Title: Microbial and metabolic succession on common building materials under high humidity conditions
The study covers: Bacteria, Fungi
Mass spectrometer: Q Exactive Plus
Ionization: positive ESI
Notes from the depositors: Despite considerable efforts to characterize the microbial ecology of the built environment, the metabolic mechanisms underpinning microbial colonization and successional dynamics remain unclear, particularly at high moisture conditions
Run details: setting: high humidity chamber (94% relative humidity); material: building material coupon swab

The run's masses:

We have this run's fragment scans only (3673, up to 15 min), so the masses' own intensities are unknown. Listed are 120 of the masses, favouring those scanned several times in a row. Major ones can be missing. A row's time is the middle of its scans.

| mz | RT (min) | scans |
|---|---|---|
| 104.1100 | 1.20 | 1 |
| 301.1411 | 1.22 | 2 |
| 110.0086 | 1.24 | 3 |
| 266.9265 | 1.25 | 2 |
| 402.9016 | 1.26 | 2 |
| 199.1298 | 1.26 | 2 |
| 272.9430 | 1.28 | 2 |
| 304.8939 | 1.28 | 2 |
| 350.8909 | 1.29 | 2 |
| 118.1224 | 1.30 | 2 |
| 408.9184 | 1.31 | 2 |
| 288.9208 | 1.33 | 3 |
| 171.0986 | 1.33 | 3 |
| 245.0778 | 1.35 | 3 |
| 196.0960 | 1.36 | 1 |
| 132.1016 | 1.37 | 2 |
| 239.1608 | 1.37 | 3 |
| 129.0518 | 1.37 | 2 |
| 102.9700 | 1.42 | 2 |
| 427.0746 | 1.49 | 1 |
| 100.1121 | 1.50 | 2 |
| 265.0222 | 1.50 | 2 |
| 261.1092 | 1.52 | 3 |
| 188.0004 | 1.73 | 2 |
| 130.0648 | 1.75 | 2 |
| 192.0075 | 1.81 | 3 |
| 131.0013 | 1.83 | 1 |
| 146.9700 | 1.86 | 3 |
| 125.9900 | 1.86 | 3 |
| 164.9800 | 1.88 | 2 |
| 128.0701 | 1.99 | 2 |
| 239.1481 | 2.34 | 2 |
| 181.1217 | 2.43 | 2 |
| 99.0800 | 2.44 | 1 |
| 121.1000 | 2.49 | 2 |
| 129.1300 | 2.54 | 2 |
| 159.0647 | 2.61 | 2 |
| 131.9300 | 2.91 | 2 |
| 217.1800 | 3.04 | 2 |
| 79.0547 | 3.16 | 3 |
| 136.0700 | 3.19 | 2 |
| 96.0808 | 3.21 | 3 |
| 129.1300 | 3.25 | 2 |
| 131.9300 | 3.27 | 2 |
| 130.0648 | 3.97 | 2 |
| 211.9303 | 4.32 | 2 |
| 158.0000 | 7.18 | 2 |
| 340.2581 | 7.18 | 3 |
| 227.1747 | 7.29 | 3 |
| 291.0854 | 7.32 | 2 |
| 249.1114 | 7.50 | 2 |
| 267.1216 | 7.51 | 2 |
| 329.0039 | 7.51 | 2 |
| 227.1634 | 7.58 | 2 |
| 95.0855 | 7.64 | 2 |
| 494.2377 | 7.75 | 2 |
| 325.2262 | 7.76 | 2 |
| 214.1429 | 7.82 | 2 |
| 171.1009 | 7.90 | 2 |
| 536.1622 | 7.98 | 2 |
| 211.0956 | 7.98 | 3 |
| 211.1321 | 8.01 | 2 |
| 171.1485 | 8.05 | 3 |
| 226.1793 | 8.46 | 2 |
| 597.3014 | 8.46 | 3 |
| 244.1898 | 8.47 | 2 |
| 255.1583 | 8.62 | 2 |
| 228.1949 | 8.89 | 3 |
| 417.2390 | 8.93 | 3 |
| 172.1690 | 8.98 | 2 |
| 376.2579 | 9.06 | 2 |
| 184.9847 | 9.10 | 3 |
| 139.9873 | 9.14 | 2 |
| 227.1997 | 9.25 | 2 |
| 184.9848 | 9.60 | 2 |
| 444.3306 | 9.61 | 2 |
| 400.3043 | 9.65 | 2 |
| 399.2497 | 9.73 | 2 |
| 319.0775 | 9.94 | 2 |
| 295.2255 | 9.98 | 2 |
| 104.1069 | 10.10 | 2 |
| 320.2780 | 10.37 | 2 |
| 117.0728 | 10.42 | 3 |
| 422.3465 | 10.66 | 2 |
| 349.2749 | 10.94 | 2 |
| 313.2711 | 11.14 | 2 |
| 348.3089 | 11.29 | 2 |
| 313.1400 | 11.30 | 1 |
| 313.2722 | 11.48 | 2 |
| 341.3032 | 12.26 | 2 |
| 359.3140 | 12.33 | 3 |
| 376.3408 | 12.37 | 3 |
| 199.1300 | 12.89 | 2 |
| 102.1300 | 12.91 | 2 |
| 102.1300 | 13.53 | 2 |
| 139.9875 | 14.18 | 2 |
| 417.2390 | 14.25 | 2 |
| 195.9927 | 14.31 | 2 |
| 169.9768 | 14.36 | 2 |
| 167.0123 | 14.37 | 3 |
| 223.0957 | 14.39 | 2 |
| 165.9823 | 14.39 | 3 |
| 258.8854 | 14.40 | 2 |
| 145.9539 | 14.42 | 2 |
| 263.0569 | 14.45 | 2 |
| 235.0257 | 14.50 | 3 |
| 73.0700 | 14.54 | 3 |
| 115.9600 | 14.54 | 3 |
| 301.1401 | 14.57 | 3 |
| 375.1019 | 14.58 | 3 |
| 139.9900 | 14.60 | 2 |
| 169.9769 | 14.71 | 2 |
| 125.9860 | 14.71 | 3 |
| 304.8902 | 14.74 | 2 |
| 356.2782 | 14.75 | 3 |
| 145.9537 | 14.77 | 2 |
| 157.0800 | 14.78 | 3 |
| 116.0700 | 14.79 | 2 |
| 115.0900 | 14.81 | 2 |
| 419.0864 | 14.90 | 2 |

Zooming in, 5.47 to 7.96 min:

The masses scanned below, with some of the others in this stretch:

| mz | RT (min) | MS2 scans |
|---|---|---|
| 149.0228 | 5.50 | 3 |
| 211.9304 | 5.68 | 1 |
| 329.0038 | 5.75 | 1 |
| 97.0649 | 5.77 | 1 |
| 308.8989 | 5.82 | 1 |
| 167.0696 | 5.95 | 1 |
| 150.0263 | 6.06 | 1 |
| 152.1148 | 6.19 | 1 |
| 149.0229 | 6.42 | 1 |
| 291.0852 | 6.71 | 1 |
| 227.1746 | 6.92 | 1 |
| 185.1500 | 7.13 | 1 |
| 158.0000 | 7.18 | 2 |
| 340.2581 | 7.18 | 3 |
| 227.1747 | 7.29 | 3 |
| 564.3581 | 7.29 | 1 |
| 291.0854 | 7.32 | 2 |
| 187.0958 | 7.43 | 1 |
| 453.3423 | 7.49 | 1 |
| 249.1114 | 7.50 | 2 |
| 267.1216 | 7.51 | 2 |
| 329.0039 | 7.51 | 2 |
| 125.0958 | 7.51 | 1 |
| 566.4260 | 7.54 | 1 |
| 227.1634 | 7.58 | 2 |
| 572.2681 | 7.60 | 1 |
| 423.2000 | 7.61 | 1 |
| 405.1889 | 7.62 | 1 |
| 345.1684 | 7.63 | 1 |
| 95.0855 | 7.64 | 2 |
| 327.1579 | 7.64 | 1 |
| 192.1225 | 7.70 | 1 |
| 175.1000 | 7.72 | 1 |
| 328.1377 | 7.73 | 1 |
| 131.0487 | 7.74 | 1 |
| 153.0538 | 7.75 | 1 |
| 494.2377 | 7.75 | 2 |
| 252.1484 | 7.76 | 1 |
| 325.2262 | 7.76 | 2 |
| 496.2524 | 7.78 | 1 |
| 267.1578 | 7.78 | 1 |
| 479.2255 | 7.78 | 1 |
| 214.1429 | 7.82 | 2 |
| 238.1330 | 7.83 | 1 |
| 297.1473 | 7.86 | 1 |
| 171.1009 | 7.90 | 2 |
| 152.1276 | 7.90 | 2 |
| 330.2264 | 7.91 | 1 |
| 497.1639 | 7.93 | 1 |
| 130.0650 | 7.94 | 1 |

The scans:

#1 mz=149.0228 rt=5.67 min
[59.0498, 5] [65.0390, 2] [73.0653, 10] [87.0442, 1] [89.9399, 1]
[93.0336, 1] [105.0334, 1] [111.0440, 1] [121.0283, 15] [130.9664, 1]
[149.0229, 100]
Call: Ion formula C8H5O3+; adduct and structure open. Estimated probability 1.00.
Annotated peaks: 149.0229: C8H5O3+ (precursor) | 121.0283: C7H5O2+ | 105.0334: C7H5O+ | 93.0336: C6H5O+ | 65.0390: C5H5+

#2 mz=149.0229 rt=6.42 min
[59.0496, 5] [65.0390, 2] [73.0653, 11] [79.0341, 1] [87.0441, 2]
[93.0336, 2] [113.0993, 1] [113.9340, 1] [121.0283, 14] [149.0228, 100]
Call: Ion formula C8H5O3+; adduct and structure open. Estimated probability 1.00.
Annotated peaks: 149.0228: C8H5O3+ (precursor) | 121.0283: C7H5O2+ | 93.0336: C6H5O+ | 65.0390: C5H5+

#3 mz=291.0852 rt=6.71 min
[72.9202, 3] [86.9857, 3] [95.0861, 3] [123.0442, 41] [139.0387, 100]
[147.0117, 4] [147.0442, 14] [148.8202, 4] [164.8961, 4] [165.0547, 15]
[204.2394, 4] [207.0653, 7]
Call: Neutral formula C15H14O6 ([M+H]+); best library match epicatechin, SMILES Oc1cc(O)c2c(c1)OC(c1ccc(O)c(O)c1)C(O)C2. Could also be 3`,4,4`,5,7-Pentahydroxyflavan (Oc1cc(O)c2c(c1)OC(c1ccc(O)c(O)c1)CC2O).
Annotated peaks: 207.0653: C11H11O4+ | 165.0547: C9H9O3+ | 147.0442: C9H7O2+ | 139.0387: C7H7O3+ | 123.0442: C7H7O2+

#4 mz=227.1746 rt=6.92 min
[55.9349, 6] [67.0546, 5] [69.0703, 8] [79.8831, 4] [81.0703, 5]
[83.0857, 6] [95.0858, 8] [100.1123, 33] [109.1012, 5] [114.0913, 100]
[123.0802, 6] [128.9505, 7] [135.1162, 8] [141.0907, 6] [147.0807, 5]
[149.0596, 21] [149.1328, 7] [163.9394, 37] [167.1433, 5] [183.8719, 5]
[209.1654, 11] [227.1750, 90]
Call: Ion formula C12H23N2O2+; adduct and structure open. Estimated probability 0.93.
Annotated peaks: 227.1750: C12H23N2O2+ (precursor) | 209.1654: C12H21N2O+ | 167.1433: C11H19O+ | 149.1328: C11H17+ | 141.0907: C8H13O2+ | 135.1162: C10H15+ | 123.0802: C8H11O+ | 114.0913: C6H12NO+ | 109.1012: C8H13+ | 100.1123: C6H14N+ | 95.0858: C7H11+ | 83.0857: C6H11+ | 81.0703: C6H9+ | 69.0703: C5H9+ | 67.0546: C5H7+

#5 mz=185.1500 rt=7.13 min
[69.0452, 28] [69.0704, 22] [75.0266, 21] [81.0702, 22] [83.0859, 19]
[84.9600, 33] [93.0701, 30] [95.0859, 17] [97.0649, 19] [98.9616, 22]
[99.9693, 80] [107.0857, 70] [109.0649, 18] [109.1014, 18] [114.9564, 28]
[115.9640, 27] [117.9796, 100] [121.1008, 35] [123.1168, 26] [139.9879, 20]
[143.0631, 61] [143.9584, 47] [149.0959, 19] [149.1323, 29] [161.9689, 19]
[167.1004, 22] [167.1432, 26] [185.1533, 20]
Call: Formula: undetermined. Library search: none.

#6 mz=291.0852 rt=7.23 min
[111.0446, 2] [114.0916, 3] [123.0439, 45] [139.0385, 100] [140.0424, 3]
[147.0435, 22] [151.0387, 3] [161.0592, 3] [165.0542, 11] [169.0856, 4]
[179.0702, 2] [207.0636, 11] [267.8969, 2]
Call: [M+H]+, C15H14O6, Oc1cc(O)c2c(c1)OC(c1ccc(O)c(O)c1)C(O)C2, epicatechin [level 2] Could also be 3`,4,4`,5,7-Pentahydroxyflavan (Oc1cc(O)c2c(c1)OC(c1ccc(O)c(O)c1)CC2O).
Annotated peaks: 207.0636: C11H11O4+ | 179.0702: C10H11O3+ | 165.0542: C9H9O3+ | 161.0592: C10H9O2+ | 151.0387: C8H7O3+ | 147.0435: C9H7O2+ | 139.0385: C7H7O3+ | 123.0439: C7H7O2+

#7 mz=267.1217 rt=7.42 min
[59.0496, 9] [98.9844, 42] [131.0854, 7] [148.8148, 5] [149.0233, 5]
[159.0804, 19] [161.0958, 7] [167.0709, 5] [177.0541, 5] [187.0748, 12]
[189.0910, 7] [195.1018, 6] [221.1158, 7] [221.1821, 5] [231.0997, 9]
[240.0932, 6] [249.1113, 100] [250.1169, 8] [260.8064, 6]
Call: Likely formula C14H18O5 ([M+H]+, ion C14H19O5+). Estimated probability 0.90.
Annotated peaks: 249.1113: C14H17O4+ | 231.0997: C14H15O3+ | 221.1158: C13H17O3+ | 195.1018: C11H15O3+ | 189.0910: C12H13O2+ | 187.0748: C12H11O2+ | 177.0541: C10H9O3+ | 167.0709: C9H11O3+ | 161.0958: C11H13O+ | 159.0804: C11H11O+ | 149.0233: C8H5O3+ | 131.0854: C10H11+ | 59.0496: C3H7O+

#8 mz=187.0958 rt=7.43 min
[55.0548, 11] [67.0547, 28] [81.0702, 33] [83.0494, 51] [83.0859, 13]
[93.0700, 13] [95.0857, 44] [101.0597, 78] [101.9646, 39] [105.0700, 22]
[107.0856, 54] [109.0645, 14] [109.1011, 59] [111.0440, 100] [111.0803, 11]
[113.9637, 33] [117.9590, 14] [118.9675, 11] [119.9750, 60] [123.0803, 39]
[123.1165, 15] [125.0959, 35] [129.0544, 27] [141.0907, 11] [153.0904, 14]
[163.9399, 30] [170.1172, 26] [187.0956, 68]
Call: Ion formula C9H15O4+; adduct and structure open. Estimated probability 0.99.
Annotated peaks: 187.0956: C9H15O4+ (precursor) | 141.0907: C8H13O2+ | 129.0544: C6H9O3+ | 125.0959: C8H13O+ | 123.0803: C8H11O+ | 111.0803: C7H11O+ | 111.0440: C6H7O2+ | 109.1011: C8H13+ | 109.0645: C7H9O+ | 107.0856: C8H11+ | 105.0700: C8H9+ | 101.0597: C5H9O2+ | 95.0857: C7H11+ | 93.0700: C7H9+ | 83.0859: C6H11+ | 83.0494: C5H7O+ | 81.0702: C6H9+ | 67.0547: C5H7+ | 55.0548: C4H7+

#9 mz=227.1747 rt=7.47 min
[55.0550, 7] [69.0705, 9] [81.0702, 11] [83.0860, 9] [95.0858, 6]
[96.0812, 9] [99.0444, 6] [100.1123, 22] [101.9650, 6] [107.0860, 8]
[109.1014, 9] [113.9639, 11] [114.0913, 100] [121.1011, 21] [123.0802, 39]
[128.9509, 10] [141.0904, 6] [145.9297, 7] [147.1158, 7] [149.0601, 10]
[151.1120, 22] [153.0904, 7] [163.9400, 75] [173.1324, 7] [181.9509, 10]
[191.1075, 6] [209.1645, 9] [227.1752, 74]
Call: Ion formula C12H23N2O2+; adduct and structure open. Estimated probability 0.93.
Annotated peaks: 227.1752: C12H23N2O2+ (precursor) | 209.1645: C12H21N2O+ | 153.0904: C9H13O2+ | 151.1120: C10H15O+ | 147.1158: C11H15+ | 141.0904: C8H13O2+ | 123.0802: C8H11O+ | 121.1011: C9H13+ | 114.0913: C6H12NO+ | 109.1014: C8H13+ | 107.0860: C8H11+ | 100.1123: C6H14N+ | 99.0444: C5H7O2+ | 96.0812: C6H10N+ | 95.0858: C7H11+ | 83.0860: C6H11+ | 81.0702: C6H9+ | 69.0705: C5H9+ | 55.0550: C4H7+

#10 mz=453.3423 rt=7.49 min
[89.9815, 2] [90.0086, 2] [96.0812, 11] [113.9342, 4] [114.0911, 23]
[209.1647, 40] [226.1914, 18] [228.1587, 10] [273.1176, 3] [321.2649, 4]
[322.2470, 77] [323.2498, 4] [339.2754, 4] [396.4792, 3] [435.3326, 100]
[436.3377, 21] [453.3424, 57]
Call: Ion formula C24H45N4O4+; adduct and structure open. Estimated probability 0.98.
Annotated peaks: 453.3424: C24H45N4O4+ (precursor) | 435.3326: C24H43N4O3+ | 322.2470: C18H32N3O2+ | 321.2649: C18H33N4O+ | 228.1587: C12H22NO3+ | 226.1914: C12H24N3O+ | 209.1647: C12H21N2O+ | 114.0911: C6H12NO+ | 96.0812: C6H10N+

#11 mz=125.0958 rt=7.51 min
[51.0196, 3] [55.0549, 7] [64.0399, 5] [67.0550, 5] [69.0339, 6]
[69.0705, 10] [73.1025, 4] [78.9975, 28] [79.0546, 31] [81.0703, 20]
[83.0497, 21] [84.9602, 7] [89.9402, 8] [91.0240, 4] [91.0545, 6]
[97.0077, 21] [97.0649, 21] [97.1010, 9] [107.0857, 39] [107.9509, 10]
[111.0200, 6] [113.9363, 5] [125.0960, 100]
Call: Ion formula C8H13O+; adduct and structure open. Estimated probability 1.00.
Annotated peaks: 125.0960: C8H13O+ (precursor) | 107.0857: C8H11+ | 97.1010: C7H13+ | 97.0649: C6H9O+ | 91.0545: C7H7+ | 83.0497: C5H7O+ | 81.0703: C6H9+ | 79.0546: C6H7+ | 69.0705: C5H9+ | 69.0339: C4H5O+ | 67.0550: C5H7+ | 55.0549: C4H7+

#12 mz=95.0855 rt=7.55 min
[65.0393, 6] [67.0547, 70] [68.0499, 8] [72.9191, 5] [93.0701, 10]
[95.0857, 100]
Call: Ion formula C7H11+; adduct and structure open. Estimated probability 0.99.
Annotated peaks: 95.0857: C7H11+ (precursor) | 67.0547: C5H7+ | 65.0393: C5H5+

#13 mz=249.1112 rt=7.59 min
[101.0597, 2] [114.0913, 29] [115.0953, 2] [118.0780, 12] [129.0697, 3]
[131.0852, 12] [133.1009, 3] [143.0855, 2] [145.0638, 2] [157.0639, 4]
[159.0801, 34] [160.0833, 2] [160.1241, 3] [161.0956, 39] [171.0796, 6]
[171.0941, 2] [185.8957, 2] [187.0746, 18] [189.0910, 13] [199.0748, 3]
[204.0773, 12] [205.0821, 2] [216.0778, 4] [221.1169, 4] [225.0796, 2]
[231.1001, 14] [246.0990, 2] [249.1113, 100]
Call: Appears at about the same time as scan 7, and together they fit one molecule, C14H18O5, as [M+H]+ there and [M+H-H2O]+ here. The ion is then C14H17O4+.
Annotated peaks: 249.1113: C14H17O4+ (precursor) | 231.1001: C14H15O3+ | 221.1169: C13H17O3+ | 204.0773: C12H12O3+• | 199.0748: C13H11O2+ | 189.0910: C12H13O2+ | 187.0746: C12H11O2+ | 171.0796: C12H11O+ | 161.0956: C11H13O+ | 159.0801: C11H11O+ | 157.0639: C11H9O+ | 145.0638: C10H9O+ | 143.0855: C11H11+ | 133.1009: C10H13+ | 131.0852: C10H11+ | 129.0697: C10H9+ | 118.0780: C9H10+• | 101.0597: C5H9O2+

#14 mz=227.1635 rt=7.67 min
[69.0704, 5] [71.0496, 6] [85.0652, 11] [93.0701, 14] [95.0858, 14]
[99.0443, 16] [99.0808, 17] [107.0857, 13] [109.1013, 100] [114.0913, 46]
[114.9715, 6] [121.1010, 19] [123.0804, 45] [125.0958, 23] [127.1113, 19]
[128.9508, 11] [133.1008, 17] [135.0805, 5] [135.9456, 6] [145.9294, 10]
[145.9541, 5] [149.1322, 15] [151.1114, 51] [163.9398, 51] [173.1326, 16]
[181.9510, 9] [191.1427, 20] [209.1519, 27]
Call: Likely formula C13H22O3 ([M+H]+, ion C13H23O3+). Estimated probability 0.97.
Annotated peaks: 209.1519: C13H21O2+ | 191.1427: C13H19O+ | 173.1326: C13H17+ | 151.1114: C10H15O+ | 149.1322: C11H17+ | 133.1008: C10H13+ | 127.1113: C8H15O+ | 125.0958: C8H13O+ | 123.0804: C8H11O+ | 121.1010: C9H13+ | 109.1013: C8H13+ | 107.0857: C8H11+ | 99.0808: C6H11O+ | 99.0443: C5H7O2+ | 95.0858: C7H11+ | 93.0701: C7H9+ | 85.0652: C5H9O+ | 71.0496: C4H7O+ | 69.0704: C5H9+

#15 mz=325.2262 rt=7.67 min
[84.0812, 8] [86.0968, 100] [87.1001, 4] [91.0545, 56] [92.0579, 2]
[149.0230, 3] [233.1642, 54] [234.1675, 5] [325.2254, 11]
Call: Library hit: Denatonium; C21H29N2O; [M]+; CC[N+](CC)(CC(=O)Nc1c(C)cccc1C)Cc1ccccc1.
Annotated peaks: 325.2254: C21H29N2O+ (precursor) | 233.1642: C14H21N2O+ | 91.0545: C7H7+ benzyl/tropylium | 86.0968: C5H12N+ | 84.0812: C5H10N+

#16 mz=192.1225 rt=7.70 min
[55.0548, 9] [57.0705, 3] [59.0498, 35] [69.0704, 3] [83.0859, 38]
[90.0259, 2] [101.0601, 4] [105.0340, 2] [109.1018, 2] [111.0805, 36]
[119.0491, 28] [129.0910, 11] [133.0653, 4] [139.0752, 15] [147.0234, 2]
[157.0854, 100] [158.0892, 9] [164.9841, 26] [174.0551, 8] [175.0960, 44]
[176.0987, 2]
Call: Ion formula C8H18NO4+; adduct and structure open. Estimated probability 1.00.
Annotated peaks: 175.0960: C8H15O4+ | 157.0854: C8H13O3+ | 139.0752: C8H11O2+ | 129.0910: C7H13O2+ | 111.0805: C7H11O+ | 83.0859: C6H11+ | 59.0498: C3H7O+ | 55.0548: C4H7+

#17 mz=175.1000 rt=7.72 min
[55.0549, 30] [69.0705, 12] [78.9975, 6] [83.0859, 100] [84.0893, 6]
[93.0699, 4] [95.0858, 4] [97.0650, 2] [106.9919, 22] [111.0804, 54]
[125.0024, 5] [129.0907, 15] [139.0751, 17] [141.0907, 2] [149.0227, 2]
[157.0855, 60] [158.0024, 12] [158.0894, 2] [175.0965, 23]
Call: Small ions: 83.0859 C6H11+, 69.0705 C5H9+, 55.0549 C4H7+. Formula: undetermined. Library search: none.

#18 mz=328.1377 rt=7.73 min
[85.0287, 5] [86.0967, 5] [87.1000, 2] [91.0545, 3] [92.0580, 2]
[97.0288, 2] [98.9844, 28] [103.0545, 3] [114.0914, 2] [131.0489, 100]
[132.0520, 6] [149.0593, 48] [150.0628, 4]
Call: Ion formula C15H22NO7+; adduct and structure open. Estimated probability 1.00. Class: Cinnamic acids and derivatives.
Annotated peaks: 149.0593: C9H9O2+ | 131.0489: C9H7O+ | 85.0287: C4H5O2+

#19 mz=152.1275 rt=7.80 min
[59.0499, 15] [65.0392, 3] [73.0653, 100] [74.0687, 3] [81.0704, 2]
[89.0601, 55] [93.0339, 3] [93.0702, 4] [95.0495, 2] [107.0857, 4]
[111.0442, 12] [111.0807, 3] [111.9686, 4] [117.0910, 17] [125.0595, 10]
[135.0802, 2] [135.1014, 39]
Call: Likely formula C6H14O3 ([M+NH4]+, ion C6H18NO3+). Estimated probability 0.99.
Annotated peaks: 135.1014: C6H15O3+ | 117.0910: C6H13O2+ | 89.0601: C4H9O2+ | 73.0653: C4H9O+ | 59.0499: C3H7O+
Candidates for C6H14O3 [M+NH4]+, with the chance of each: 2-(2-Ethoxyethoxy)ethanol, CCOCCOCCO: 50% | none of these: 50%

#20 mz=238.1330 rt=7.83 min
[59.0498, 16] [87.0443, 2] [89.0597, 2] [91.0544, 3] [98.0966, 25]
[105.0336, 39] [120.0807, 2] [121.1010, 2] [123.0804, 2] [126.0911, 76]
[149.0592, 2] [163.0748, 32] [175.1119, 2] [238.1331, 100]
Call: Small ions: 98.0966 C6H12N+, 59.0498 C3H7O+. Formula: undetermined. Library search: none.

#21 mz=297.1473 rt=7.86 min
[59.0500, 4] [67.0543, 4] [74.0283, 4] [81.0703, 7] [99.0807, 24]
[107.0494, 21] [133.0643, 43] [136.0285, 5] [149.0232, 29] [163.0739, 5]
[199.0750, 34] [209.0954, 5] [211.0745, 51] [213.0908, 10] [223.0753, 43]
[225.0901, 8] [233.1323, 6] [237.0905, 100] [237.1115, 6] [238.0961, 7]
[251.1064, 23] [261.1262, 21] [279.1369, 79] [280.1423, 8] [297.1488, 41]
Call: Ion formula C19H21O3+; adduct and structure open. Estimated probability 1.00.
Annotated peaks: 297.1488: C19H21O3+ (precursor) | 279.1369: C19H19O2+ | 261.1262: C19H17O+ | 251.1064: C17H15O2+ | 237.0905: C16H13O2+ | 233.1323: C18H17+ | 225.0901: C15H13O2+ | 223.0753: C15H11O2+ | 213.0908: C14H13O2+ | 211.0745: C14H11O2+ | 209.0954: C15H13O+ | 199.0750: C13H11O2+ | 149.0232: C8H5O3+ | 133.0643: C9H9O+ | 107.0494: C7H7O+ | 99.0807: C6H11O+ | 81.0703: C6H9+ | 59.0500: C3H7O+

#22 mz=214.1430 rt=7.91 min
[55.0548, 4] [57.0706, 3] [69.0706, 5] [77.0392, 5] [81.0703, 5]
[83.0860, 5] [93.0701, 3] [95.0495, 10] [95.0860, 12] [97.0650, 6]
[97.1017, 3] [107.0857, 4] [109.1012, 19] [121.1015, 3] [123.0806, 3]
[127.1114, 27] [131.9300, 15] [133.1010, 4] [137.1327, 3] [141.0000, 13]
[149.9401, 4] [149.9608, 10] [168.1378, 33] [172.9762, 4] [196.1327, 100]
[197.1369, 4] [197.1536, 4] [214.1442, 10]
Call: Ion formula C11H20NO3+; adduct and structure open. Estimated probability 1.00.
Annotated peaks: 214.1442: C11H20NO3+ (precursor) | 196.1327: C11H18NO2+ | 168.1378: C10H18NO+ | 127.1114: C8H15O+ | 109.1012: C8H13+ | 97.0650: C6H9O+ | 95.0860: C7H11+ | 95.0495: C6H7O+ | 83.0860: C6H11+ | 81.0703: C6H9+ | 77.0392: C6H5+ | 69.0706: C5H9+ | 55.0548: C4H7+

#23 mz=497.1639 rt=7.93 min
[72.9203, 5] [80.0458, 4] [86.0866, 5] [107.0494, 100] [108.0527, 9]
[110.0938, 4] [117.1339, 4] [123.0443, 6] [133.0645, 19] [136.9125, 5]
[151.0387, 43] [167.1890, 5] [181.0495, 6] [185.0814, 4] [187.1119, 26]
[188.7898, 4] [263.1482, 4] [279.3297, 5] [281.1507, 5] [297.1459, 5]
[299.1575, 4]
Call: Likely formula C23H28O12 ([M+H]+, ion C23H29O12+). Estimated probability 0.95. Class: Tannins.
Annotated peaks: 263.1482: C12H23O6+ | 187.1119: C13H15O+ | 185.0814: C9H13O4+ | 181.0495: C9H9O4+ | 151.0387: C8H7O3+ | 133.0645: C9H9O+ | 123.0443: C7H7O2+ | 107.0494: C7H7O+
Candidates for C23H28O12 [M+H]+, with the chance of each: COc1cc(C(=O)OCC2OC(Oc3cc(OC)c(OC)c(OC)c3)C(O)C(O)C2O)ccc1O: 13% | none of these: 87%

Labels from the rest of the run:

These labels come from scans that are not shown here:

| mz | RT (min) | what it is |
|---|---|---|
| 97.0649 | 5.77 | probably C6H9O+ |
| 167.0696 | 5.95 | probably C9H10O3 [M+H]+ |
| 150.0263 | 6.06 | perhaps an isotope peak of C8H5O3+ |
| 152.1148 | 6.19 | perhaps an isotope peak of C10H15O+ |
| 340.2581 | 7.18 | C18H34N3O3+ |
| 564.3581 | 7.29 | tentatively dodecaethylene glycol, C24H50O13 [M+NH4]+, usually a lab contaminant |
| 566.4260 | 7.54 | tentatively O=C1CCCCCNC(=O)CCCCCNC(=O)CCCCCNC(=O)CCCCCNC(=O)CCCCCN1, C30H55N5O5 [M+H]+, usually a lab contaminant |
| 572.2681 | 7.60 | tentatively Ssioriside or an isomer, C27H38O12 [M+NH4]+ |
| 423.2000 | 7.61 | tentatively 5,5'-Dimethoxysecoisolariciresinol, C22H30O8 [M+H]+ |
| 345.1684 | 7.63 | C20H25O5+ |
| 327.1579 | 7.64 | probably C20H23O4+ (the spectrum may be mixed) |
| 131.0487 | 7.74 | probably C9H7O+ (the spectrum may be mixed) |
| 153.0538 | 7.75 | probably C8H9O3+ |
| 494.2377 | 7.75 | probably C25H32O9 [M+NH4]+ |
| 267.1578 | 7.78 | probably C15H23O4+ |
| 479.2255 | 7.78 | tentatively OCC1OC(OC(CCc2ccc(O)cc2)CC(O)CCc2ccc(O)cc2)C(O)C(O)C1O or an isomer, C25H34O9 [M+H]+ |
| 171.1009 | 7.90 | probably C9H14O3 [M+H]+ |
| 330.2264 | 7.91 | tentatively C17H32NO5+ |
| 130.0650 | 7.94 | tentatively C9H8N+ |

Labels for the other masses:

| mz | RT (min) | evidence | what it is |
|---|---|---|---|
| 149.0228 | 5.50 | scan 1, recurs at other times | C8H5O3+ (perhaps background, or a peak's tail) |
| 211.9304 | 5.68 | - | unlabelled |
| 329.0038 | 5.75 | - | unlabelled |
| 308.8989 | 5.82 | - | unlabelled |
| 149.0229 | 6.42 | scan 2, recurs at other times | C8H5O3+ (perhaps background, or a peak's tail) |
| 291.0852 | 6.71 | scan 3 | putatively epicatechin or an isomer, C15H14O6 [M+H]+ |
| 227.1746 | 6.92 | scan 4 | C12H23N2O2+ |
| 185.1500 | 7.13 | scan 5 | unlabelled |
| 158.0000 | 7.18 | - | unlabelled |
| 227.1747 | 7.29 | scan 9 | C12H23N2O2+ |
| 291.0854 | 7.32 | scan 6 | putatively epicatechin or an isomer, C15H14O6 [M+H]+ |
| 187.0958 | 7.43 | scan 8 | C9H15O4+ |
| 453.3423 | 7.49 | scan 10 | C24H45N4O4+ |
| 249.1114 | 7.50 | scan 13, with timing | probably [M+H-H2O]+ of the molecule that gives 267.1216 (C14H18O5) |
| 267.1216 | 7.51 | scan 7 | probably C14H18O5 [M+H]+ |
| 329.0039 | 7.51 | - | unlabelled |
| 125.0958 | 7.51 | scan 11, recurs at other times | C8H13O+ (perhaps background, or a peak's tail) |
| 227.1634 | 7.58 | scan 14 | probably C13H22O3 [M+H]+ |
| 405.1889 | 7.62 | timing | probably [M+H-H2O]+ of the molecule that gives 423.2000 (tentatively 5,5'-Dimethoxysecoisolariciresinol) |
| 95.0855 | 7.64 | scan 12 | C7H11+ |
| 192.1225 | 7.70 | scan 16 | C8H18NO4+ |
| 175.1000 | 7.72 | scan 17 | unlabelled |
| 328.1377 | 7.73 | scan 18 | C15H22NO7+ |
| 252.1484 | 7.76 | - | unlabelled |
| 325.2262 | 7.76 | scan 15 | putatively Denatonium, C21H29N2O [M]+, usually a lab contaminant |
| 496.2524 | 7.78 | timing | probably [M+NH4]+ of the molecule that gives 479.2255 (C25H34O9) |
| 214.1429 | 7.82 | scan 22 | C11H20NO3+ |
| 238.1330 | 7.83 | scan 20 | unlabelled |
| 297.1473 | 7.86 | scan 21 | C19H21O3+ |
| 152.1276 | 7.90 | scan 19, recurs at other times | probably C6H14O3 [M+NH4]+ (perhaps background, or a peak's tail) |
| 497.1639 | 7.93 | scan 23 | probably C23H28O12 [M+H]+ |

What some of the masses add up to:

- At 7.51 min, 2 masses probably come from one molecule, C14H18O5: 267.1216 [M+H]+ and 249.1114 [M+H-H2O]+.
- At 7.61 min, 2 masses probably come from one molecule, tentatively 5,5'-Dimethoxysecoisolariciresinol (C22H30O8): 423.2000 [M+H]+ and 405.1889 [M+H-H2O]+.
- At 7.78 min, 2 masses probably come from one molecule, tentatively OCC1OC(OC(CCc2ccc(O)cc2)CC(O)CCc2ccc(O)cc2)C(O)C(O)C1O or an isomer (C25H34O9): 479.2255 [M+H]+ and 496.2524 [M+NH4]+.